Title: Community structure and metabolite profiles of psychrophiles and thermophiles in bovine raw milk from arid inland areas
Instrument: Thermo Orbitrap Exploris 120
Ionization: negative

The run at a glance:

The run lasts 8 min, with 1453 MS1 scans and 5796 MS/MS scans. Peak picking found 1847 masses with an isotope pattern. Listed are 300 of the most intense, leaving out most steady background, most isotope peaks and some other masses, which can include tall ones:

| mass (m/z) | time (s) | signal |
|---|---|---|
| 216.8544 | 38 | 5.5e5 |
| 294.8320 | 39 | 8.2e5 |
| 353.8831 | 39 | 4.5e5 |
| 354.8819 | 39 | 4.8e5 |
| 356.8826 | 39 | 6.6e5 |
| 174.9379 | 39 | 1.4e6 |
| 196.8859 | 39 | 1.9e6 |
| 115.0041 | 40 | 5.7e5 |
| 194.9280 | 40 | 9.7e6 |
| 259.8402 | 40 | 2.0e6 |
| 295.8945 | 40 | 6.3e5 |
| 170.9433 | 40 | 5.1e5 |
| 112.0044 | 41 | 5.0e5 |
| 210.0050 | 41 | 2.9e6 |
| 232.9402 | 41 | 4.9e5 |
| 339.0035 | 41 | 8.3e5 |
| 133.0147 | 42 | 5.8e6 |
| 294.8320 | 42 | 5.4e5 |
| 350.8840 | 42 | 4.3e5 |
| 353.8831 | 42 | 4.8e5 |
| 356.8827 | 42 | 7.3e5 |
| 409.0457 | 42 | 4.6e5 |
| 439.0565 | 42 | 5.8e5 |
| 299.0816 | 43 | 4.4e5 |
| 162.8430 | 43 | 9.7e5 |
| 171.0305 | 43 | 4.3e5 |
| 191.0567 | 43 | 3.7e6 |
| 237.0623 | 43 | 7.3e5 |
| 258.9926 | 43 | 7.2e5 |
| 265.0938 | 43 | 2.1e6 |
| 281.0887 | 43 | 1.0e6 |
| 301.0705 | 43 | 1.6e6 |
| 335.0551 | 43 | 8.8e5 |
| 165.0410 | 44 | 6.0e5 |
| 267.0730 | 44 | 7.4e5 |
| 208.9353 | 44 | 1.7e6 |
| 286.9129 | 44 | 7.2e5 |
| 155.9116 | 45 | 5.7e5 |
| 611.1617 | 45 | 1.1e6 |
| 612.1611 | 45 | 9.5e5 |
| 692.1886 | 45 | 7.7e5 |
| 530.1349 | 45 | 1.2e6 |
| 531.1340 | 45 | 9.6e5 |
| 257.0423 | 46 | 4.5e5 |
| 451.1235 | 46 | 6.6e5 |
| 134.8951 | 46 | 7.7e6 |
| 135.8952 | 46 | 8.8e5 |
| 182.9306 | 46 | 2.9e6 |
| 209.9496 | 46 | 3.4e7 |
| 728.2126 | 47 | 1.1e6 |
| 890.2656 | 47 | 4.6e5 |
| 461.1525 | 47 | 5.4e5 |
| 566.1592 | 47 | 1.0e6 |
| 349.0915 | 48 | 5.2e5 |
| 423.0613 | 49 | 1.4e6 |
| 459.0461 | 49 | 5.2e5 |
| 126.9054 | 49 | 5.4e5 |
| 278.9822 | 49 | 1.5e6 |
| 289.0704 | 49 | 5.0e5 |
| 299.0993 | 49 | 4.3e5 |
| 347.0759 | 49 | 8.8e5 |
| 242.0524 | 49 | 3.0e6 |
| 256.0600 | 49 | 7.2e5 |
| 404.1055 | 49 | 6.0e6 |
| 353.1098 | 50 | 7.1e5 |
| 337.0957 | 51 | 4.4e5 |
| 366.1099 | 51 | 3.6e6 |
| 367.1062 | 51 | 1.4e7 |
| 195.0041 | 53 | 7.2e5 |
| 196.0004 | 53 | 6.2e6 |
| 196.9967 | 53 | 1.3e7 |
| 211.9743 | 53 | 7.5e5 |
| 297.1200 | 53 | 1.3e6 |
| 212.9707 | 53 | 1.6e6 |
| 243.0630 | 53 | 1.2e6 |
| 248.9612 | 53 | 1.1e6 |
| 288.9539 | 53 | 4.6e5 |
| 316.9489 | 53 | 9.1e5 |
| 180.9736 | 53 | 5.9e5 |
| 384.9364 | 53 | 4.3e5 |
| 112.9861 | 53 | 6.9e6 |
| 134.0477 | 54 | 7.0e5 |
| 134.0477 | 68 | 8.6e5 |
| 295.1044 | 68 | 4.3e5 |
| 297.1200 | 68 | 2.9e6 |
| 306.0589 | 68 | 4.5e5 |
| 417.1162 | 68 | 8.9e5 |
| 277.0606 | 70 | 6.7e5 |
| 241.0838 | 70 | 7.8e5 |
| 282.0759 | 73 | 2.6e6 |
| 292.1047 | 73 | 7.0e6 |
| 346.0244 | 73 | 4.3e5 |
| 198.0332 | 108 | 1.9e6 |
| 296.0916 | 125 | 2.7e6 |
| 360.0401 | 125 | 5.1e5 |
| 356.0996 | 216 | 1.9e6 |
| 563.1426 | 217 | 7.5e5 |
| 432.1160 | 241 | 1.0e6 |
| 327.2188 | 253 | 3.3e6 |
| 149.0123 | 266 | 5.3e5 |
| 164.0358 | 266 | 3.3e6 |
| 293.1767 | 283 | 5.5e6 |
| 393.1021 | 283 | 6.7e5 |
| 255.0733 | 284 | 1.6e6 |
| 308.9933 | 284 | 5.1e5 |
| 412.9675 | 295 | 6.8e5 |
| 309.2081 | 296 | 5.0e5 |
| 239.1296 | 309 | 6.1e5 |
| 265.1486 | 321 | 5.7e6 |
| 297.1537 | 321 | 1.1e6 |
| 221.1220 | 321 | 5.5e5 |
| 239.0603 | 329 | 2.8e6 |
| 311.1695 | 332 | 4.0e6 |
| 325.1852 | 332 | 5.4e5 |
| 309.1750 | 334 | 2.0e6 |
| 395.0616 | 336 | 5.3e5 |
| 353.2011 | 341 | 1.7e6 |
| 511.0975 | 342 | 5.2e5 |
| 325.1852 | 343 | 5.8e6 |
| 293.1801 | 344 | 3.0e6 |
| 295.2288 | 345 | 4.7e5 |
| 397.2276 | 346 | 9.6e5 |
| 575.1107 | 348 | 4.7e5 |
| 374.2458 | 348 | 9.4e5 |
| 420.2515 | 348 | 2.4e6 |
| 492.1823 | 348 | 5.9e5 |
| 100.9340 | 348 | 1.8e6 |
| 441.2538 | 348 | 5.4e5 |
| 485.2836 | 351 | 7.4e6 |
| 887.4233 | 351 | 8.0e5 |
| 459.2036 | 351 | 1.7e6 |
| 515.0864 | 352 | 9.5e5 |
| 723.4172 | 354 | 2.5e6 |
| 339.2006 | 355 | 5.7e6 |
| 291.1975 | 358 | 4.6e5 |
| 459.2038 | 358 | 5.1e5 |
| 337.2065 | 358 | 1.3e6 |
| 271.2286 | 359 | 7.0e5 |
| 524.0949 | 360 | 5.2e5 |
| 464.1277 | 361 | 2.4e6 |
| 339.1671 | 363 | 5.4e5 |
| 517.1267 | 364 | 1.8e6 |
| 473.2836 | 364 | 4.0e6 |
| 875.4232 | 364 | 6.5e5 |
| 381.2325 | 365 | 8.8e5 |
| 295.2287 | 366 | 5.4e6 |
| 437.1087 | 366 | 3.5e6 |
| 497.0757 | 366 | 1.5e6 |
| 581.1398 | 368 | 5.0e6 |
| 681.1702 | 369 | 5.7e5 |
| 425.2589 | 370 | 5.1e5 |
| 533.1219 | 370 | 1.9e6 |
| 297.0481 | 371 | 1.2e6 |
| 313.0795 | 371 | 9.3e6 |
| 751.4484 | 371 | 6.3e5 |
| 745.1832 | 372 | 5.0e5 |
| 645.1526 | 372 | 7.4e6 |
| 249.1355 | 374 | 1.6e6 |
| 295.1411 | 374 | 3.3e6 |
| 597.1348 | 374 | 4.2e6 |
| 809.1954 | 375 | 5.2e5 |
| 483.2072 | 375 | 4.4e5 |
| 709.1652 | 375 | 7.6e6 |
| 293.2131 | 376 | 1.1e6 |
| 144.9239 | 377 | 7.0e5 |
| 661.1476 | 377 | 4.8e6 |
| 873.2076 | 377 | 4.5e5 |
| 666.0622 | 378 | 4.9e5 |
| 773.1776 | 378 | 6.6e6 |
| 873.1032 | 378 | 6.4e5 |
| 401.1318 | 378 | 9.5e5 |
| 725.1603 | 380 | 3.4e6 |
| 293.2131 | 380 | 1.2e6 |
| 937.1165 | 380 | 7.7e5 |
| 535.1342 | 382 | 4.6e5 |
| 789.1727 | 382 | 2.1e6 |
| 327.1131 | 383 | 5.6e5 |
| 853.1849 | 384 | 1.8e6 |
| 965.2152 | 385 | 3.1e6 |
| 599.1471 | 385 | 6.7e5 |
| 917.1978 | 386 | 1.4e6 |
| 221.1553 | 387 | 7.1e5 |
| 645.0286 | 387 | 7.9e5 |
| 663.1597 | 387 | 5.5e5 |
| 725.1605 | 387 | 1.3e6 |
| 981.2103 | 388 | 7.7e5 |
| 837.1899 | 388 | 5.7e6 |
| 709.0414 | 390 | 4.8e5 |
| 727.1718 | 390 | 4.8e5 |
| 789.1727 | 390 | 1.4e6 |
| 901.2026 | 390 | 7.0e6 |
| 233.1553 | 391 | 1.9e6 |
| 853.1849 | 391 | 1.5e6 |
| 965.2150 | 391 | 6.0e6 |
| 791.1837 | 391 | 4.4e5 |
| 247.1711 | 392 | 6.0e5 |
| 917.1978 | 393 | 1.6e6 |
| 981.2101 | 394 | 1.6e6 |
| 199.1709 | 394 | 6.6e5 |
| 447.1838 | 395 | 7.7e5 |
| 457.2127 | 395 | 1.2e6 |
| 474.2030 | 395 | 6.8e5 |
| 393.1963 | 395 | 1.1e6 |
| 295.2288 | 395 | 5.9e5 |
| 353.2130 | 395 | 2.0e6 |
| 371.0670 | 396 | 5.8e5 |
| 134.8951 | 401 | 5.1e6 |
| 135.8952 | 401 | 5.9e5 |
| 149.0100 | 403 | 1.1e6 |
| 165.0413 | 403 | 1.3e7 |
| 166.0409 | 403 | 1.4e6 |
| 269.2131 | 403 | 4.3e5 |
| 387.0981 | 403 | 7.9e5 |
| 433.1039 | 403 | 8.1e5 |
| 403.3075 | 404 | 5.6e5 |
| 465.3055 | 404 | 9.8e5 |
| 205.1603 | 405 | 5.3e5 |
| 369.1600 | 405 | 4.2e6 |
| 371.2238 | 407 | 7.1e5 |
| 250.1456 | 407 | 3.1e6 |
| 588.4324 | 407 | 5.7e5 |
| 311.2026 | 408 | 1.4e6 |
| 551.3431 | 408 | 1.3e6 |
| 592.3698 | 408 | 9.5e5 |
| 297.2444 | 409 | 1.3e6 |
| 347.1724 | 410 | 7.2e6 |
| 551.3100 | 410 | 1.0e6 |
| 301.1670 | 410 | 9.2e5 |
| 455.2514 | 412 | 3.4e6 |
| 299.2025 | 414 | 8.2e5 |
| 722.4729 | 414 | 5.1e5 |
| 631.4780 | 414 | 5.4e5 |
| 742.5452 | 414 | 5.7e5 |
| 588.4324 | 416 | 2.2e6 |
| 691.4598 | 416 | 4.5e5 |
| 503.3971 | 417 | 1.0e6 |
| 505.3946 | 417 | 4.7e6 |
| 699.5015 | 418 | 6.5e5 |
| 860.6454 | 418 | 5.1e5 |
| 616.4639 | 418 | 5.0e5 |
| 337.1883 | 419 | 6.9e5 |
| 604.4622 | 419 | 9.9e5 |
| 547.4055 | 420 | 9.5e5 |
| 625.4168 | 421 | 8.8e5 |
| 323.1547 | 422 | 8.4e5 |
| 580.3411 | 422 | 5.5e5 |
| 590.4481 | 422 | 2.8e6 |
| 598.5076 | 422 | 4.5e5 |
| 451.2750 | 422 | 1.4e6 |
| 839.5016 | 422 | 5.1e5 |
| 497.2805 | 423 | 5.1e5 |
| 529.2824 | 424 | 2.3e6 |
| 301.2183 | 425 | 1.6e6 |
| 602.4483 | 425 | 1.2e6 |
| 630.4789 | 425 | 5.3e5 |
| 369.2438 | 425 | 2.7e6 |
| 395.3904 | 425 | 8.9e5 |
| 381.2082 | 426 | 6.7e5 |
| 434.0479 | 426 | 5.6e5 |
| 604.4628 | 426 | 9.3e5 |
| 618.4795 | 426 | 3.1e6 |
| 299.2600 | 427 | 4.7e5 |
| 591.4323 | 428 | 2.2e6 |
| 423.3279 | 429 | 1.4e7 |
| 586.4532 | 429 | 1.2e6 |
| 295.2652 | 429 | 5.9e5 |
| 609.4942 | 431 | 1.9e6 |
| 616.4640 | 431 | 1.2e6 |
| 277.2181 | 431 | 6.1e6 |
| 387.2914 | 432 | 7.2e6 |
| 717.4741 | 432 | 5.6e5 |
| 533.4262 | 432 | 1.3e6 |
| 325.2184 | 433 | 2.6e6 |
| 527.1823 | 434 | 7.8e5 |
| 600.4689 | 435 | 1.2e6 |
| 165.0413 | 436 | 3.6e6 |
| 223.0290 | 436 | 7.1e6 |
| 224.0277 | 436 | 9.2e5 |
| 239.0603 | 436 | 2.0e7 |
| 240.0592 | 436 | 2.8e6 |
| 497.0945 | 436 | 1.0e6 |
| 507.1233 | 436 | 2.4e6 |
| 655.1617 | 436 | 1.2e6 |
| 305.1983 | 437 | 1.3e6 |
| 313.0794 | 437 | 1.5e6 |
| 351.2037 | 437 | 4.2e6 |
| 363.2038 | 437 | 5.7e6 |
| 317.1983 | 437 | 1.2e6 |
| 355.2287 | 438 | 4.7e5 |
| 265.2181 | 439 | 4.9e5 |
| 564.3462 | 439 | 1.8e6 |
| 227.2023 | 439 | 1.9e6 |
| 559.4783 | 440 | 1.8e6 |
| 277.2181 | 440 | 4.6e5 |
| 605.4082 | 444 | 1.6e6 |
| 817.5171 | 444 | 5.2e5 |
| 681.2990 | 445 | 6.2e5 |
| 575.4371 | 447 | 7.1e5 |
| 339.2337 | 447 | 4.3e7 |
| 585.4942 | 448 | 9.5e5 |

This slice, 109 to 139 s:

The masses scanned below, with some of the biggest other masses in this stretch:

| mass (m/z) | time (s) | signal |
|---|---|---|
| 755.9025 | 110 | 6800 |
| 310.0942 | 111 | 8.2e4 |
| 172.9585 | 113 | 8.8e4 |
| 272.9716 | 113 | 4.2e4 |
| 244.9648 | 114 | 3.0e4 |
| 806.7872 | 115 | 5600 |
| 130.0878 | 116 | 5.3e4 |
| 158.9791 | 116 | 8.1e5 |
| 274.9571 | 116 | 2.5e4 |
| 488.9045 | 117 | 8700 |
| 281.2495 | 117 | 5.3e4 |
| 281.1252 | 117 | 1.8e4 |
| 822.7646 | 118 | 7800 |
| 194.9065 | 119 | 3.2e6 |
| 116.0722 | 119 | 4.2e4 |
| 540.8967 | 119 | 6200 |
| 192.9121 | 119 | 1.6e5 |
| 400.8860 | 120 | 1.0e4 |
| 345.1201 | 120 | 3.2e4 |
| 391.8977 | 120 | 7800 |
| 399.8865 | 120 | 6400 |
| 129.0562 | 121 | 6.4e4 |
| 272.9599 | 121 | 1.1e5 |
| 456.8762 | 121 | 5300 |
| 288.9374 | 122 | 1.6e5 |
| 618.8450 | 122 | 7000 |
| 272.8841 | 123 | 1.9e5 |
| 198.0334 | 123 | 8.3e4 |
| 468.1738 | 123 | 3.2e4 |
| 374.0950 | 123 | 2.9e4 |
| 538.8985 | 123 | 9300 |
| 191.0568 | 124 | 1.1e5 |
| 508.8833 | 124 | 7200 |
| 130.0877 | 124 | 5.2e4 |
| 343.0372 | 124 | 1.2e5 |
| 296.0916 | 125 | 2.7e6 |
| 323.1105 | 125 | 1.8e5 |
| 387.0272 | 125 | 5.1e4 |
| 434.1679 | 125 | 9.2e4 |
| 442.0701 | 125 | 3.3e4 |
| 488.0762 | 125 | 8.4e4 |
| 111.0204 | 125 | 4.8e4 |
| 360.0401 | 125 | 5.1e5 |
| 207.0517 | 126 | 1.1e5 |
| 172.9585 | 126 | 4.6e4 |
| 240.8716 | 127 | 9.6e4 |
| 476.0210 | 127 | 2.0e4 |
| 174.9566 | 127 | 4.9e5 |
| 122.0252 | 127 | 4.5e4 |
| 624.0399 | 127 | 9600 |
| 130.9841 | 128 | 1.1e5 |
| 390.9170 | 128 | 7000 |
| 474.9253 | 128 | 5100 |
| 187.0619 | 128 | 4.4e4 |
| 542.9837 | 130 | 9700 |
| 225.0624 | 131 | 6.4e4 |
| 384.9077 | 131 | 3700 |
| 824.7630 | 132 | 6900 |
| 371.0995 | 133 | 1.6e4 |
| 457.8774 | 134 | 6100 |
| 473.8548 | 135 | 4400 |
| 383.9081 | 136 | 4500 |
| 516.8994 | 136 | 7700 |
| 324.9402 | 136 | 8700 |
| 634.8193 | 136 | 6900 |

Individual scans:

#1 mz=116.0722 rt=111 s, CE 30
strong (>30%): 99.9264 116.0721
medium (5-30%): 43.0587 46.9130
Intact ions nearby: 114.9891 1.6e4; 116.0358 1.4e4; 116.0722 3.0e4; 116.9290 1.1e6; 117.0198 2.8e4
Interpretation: The ion is C5H10NO2-.

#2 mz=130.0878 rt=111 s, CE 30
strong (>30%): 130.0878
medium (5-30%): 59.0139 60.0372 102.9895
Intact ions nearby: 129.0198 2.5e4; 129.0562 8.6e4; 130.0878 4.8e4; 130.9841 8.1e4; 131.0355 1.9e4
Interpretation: Ion C6H12NO2-, likely [M-H]- of C6H13NO2; structure open.

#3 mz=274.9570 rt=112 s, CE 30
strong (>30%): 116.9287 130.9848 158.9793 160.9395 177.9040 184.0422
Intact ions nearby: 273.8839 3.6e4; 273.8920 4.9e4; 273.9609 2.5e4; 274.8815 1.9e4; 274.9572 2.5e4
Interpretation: Reads as inorganic or metal-containing ion. Estimated probability 0.65. The spectrum may be mixed.

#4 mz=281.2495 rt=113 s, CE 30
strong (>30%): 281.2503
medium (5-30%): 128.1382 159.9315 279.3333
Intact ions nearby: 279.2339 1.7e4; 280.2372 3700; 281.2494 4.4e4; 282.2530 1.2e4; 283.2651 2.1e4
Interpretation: The ion is C18H33O2-.

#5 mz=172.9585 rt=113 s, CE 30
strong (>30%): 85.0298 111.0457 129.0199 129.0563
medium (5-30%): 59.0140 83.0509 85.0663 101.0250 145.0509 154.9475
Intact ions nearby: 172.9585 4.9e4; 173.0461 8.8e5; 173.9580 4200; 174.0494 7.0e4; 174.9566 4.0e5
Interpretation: Not annotated. The spectrum may be mixed.

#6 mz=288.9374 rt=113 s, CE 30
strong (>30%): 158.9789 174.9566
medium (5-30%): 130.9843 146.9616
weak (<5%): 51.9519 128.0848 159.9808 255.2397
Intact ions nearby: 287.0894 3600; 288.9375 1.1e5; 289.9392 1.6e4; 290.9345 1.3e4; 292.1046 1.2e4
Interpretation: Reads as inorganic or metal-containing ion. Estimated probability 0.80.

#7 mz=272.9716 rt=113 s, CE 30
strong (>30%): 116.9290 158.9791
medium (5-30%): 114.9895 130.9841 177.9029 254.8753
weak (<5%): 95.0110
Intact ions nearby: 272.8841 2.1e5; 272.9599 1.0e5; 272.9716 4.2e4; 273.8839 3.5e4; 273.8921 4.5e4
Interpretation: Reads as inorganic or metal-containing ion. Estimated probability 0.80. The spectrum may be mixed.

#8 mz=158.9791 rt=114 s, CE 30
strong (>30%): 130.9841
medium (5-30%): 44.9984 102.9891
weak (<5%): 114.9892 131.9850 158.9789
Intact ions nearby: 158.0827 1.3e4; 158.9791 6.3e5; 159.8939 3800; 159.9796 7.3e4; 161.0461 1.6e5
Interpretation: Probably not a sample metabolite as such: magnesium adduct ion, MgC3H3O6-. Estimated probability 0.86.

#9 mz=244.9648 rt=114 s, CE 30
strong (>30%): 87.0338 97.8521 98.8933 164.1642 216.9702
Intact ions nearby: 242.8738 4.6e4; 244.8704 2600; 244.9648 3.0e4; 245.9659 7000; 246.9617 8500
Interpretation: Reads as inorganic or metal-containing ion. Estimated probability 0.65.

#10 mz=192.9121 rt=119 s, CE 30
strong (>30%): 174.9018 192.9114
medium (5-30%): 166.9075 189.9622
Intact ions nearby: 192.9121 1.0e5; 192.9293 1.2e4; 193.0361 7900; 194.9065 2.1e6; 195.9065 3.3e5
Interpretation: Reads as inorganic or metal-containing ion. A better scan would help confirm this. Estimated probability 0.78.

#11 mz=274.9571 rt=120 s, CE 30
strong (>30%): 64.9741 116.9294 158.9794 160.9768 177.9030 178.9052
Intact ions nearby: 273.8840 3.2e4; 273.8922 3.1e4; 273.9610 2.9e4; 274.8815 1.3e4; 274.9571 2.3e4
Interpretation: Reads as inorganic or metal-containing ion. Estimated probability 0.65.

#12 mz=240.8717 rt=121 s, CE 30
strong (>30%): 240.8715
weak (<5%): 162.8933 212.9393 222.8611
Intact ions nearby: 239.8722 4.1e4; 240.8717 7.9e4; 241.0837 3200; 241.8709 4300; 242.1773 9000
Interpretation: Reads as inorganic or metal-containing ion. Estimated probability 0.80.

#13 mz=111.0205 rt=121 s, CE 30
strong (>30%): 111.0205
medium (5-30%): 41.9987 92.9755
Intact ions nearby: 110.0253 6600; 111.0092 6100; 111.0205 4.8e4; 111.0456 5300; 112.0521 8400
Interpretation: The ion is C4H3N2O2-. A better scan would help confirm this. Estimated probability 0.97.
Peaks: 111.0205 precursor; 41.9987 CNO- (loss of C3H3NO)

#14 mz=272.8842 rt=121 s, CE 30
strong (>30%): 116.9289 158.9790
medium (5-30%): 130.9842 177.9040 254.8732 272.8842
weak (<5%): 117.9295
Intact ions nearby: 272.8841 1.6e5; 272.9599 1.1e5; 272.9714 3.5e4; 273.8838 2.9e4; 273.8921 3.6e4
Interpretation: Reads as inorganic or metal-containing ion. Estimated probability 0.80.

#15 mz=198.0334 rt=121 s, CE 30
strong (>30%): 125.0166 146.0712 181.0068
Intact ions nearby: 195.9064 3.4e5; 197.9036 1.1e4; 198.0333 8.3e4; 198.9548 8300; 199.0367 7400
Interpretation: Tentatively Fenclonine, NC(Cc1ccc(Cl)cc1)C(=O)O or a related isomer (C9H10ClNO2, [M-H]-). Estimated probability 0.52.
Peaks: 181.0068 C9H6ClO2- (loss of NH3); 125.0166 C7H6Cl- (loss of C2H3NO2)
Chance of each structure for C9H10ClNO2 [M-H]-: Fenclonine, NC(Cc1ccc(Cl)cc1)C(=O)O, p=48%; 2-Chloro-phenylalanine, NC(Cc1ccccc1Cl)C(=O)O, p=19%; 3-chloro-phenylalanine, NC(Cc1cccc(Cl)c1)C(=O)O, p=16%; other, p=17%

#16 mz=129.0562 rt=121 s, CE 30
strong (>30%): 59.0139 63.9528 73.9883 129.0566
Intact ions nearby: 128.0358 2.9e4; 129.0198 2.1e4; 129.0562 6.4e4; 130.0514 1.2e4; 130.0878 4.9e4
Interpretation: The ion is C6H9O3-.

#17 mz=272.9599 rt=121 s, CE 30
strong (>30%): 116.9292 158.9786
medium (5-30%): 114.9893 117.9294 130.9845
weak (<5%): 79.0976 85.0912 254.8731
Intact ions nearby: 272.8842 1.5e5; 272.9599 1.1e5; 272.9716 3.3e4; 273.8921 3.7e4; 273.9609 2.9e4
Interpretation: Reads as inorganic or metal-containing ion. Estimated probability 0.80. The spectrum may be mixed.

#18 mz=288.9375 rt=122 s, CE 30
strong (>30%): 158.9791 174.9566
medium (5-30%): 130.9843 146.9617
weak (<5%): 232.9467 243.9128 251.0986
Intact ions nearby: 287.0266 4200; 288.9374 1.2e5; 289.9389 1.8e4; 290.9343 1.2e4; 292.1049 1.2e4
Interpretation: Reads as inorganic or metal-containing ion. Estimated probability 0.80.

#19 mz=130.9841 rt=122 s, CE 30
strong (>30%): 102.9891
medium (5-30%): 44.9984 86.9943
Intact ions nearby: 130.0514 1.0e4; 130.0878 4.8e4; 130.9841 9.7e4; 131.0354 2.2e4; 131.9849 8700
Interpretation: Probably not a sample metabolite as such: magnesium adduct ion, MgC2H3O5-. Estimated probability 0.80.

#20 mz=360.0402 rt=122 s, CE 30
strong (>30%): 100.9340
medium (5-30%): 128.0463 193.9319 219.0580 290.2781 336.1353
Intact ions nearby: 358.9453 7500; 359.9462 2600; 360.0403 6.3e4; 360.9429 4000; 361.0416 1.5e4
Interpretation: Reads as inorganic or metal-containing ion. A better scan would help confirm this. Estimated probability 0.78.

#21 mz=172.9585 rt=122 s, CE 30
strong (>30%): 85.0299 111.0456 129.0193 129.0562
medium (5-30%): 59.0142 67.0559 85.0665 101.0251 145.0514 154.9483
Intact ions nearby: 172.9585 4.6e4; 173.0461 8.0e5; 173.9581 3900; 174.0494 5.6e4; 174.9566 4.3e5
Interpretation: No annotation. The spectrum may be mixed.

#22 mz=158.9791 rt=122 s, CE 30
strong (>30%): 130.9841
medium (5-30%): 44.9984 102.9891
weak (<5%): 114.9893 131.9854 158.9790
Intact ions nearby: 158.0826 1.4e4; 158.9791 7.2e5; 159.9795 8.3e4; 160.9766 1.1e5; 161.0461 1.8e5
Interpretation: Probably not a sample metabolite as such: magnesium adduct ion, MgC3H3O6-. Estimated probability 0.86.

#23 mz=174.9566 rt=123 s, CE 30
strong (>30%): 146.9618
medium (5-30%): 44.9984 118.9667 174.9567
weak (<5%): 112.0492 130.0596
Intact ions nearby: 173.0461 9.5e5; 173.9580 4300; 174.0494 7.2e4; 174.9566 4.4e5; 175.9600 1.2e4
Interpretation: Reads as inorganic or metal-containing ion. A better scan would help confirm this. Estimated probability 0.78.

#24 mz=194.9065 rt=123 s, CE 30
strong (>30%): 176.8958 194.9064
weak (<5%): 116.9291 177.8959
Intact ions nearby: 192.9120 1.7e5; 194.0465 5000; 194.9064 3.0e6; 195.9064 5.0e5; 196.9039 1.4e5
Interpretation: Reads as inorganic or metal-containing ion. Estimated probability 0.80.

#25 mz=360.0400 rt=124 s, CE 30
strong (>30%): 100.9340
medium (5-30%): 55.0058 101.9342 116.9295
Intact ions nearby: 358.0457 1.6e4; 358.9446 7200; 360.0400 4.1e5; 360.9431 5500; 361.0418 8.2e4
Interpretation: Reads as inorganic or metal-containing ion. Estimated probability 0.65.

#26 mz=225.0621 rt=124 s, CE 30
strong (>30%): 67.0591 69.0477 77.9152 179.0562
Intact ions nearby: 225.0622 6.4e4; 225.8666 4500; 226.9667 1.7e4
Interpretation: The ion is C7H13O8-. Some main peaks are unassigned, so the spectrum may be mixed.

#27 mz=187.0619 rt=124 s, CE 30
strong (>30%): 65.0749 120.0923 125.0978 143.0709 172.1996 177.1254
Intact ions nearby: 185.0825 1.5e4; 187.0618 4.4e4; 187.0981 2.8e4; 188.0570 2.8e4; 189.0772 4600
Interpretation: Ion formula probably C8H11O5-. Some main peaks are unassigned, so the spectrum may be mixed.

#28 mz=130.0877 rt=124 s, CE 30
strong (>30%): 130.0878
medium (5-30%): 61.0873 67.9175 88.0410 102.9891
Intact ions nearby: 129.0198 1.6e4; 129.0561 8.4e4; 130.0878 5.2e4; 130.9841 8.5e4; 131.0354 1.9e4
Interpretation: Ion C6H12NO2-, likely [M-H]- of C6H13NO2; structure open.

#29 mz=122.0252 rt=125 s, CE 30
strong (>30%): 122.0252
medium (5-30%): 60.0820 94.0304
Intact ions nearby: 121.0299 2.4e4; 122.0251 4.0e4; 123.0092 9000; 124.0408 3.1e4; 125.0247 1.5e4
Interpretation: Ion C6H4NO2-, likely [M-H]- of C6H5NO2; structure open. A better scan would help confirm this. Estimated probability 0.85.
Peaks: 122.0252 precursor; 94.0304 C5H4NO- (loss of CO)
Chance of each structure for C6H5NO2 [M-H]-: 5-iminocyclohex-3-ene-1,2-dione, N=C1C=CC(=O)C(=O)C1, p=14%; 5-hydroxypyridine-2-carbaldehyde, O=Cc1ccc(O)cn1, p=4%; other, p=82%

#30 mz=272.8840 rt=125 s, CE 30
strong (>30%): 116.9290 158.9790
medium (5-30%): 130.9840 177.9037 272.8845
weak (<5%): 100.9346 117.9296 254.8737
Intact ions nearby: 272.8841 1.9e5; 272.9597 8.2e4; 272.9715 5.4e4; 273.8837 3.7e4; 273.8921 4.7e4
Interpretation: Reads as inorganic or metal-containing ion. Estimated probability 0.80.

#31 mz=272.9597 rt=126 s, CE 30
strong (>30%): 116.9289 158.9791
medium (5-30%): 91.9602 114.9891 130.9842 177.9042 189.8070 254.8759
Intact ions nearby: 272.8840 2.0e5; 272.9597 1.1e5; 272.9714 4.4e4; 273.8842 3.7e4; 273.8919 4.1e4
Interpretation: Reads as inorganic or metal-containing ion. Estimated probability 0.80. The spectrum may be mixed.

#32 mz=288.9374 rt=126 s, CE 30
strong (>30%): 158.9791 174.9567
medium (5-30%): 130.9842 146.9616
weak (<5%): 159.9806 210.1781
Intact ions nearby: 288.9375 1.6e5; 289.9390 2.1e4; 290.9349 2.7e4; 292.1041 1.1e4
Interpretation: Reads as inorganic or metal-containing ion. Estimated probability 0.80.

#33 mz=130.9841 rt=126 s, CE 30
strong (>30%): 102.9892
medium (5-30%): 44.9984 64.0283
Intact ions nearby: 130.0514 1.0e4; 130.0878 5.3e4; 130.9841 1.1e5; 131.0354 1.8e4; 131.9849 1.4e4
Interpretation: Probably not a sample metabolite as such: magnesium adduct ion, MgC2H3O5-. A better scan would help confirm this. Estimated probability 0.78.

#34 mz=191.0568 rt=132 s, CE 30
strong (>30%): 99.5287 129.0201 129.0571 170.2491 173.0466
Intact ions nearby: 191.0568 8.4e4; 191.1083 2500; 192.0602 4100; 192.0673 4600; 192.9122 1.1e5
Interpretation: The ion is C7H11O6-. Estimated probability 1.00.
Peaks: 173.0466 C7H9O5- (loss of H2O); 129.0571 C6H9O3- (loss of CH2O3); 129.0201 C5H5O4- (loss of C2H6O2)

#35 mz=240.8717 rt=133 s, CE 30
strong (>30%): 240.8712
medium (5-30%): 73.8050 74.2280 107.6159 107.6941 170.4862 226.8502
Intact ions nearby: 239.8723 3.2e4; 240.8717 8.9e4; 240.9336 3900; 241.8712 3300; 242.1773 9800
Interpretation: Reads as inorganic or metal-containing ion. A better scan would help confirm this. Estimated probability 0.78.

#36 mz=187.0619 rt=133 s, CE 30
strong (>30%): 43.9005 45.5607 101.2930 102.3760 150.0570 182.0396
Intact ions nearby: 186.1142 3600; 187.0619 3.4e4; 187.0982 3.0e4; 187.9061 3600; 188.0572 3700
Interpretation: Ion formula probably C8H11O5-. A better scan would help confirm this. Some main peaks are unassigned, so the spectrum may be mixed. The spectrum may be mixed.

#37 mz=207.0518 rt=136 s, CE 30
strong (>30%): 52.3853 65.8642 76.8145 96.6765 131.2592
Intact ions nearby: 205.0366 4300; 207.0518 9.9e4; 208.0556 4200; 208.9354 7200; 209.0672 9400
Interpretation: The ion is C7H11O7-. A better scan would help confirm this. Some main peaks are unassigned, so the spectrum may be mixed.

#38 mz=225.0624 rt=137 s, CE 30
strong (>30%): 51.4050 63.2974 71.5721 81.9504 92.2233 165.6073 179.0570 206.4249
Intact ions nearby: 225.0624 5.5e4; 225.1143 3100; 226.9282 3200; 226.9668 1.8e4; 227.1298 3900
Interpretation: The ion is C7H13O8-. A better scan would help confirm this. Some main peaks are unassigned, so the spectrum may be mixed.

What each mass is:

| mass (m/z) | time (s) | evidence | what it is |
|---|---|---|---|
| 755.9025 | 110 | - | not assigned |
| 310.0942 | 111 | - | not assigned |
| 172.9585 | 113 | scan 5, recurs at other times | not assigned (perhaps background, or a peak's tail) |
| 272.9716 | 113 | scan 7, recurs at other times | probably an inorganic or metal-containing ion (perhaps background, or a peak's tail) |
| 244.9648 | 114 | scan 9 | probably an inorganic or metal-containing ion |
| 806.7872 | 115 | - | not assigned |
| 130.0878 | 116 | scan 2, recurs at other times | probably C6H13NO2 [M-H]- (perhaps background, or a peak's tail) |
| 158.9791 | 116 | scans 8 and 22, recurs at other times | probably a magnesium adduct ion (perhaps background, or a peak's tail) |
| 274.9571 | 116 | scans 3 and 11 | probably an inorganic or metal-containing ion |
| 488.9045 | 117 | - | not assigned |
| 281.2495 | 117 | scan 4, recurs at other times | probably C18H33O2- (perhaps background, or a peak's tail) |
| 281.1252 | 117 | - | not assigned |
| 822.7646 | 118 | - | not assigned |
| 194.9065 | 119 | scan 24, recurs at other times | probably an inorganic or metal-containing ion (perhaps background, or a peak's tail) |
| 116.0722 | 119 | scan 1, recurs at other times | probably C5H10NO2- (perhaps background, or a peak's tail) |
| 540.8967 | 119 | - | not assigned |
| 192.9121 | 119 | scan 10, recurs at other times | probably an inorganic or metal-containing ion (perhaps background, or a peak's tail) |
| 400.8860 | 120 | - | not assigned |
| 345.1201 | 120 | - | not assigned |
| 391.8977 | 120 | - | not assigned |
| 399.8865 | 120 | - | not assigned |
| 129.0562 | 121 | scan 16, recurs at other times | probably C6H9O3- (perhaps background, or a peak's tail) |
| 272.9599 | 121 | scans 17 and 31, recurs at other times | probably an inorganic or metal-containing ion (perhaps background, or a peak's tail) |
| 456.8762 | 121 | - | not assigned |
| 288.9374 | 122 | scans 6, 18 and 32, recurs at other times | probably an inorganic or metal-containing ion (perhaps background, or a peak's tail) |
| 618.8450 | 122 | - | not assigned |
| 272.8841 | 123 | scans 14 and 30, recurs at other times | probably an inorganic or metal-containing ion (perhaps background, or a peak's tail) |
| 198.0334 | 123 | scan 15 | tentatively Fenclonine or an isomer, C9H10ClNO2 [M-H]-, often an added standard |
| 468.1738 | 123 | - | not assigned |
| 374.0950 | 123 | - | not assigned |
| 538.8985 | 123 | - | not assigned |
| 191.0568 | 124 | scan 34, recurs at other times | C7H11O6- (perhaps background, or a peak's tail) |
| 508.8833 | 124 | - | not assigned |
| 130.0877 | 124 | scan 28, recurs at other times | probably C6H13NO2 [M-H]- (perhaps background, or a peak's tail) |
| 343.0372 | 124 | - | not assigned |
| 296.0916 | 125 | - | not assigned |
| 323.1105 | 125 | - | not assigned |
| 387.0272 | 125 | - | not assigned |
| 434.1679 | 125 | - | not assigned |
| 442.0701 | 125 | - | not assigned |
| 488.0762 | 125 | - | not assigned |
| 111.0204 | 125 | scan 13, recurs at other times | probably C4H3N2O2- (perhaps background, or a peak's tail) |
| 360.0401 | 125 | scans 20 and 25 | probably an inorganic or metal-containing ion |
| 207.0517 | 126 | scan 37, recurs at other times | probably C7H11O7- (the spectrum may be mixed) (perhaps background, or a peak's tail) |
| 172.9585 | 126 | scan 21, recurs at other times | not assigned (perhaps background, or a peak's tail) |
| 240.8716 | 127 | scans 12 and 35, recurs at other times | probably an inorganic or metal-containing ion (perhaps background, or a peak's tail) |
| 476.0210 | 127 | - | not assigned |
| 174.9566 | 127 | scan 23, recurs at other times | probably an inorganic or metal-containing ion (perhaps background, or a peak's tail) |
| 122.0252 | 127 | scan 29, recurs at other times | probably C6H5NO2 [M-H]- (perhaps background, or a peak's tail) |
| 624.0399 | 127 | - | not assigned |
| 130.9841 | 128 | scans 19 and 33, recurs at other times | probably a magnesium adduct ion (perhaps background, or a peak's tail) |
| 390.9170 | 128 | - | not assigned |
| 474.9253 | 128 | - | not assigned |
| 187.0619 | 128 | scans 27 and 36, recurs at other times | tentatively C8H11O5- (the spectrum may be mixed) (perhaps background, or a peak's tail) |
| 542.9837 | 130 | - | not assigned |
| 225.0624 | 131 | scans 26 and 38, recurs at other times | probably C7H13O8- (the spectrum may be mixed) (perhaps background, or a peak's tail) |
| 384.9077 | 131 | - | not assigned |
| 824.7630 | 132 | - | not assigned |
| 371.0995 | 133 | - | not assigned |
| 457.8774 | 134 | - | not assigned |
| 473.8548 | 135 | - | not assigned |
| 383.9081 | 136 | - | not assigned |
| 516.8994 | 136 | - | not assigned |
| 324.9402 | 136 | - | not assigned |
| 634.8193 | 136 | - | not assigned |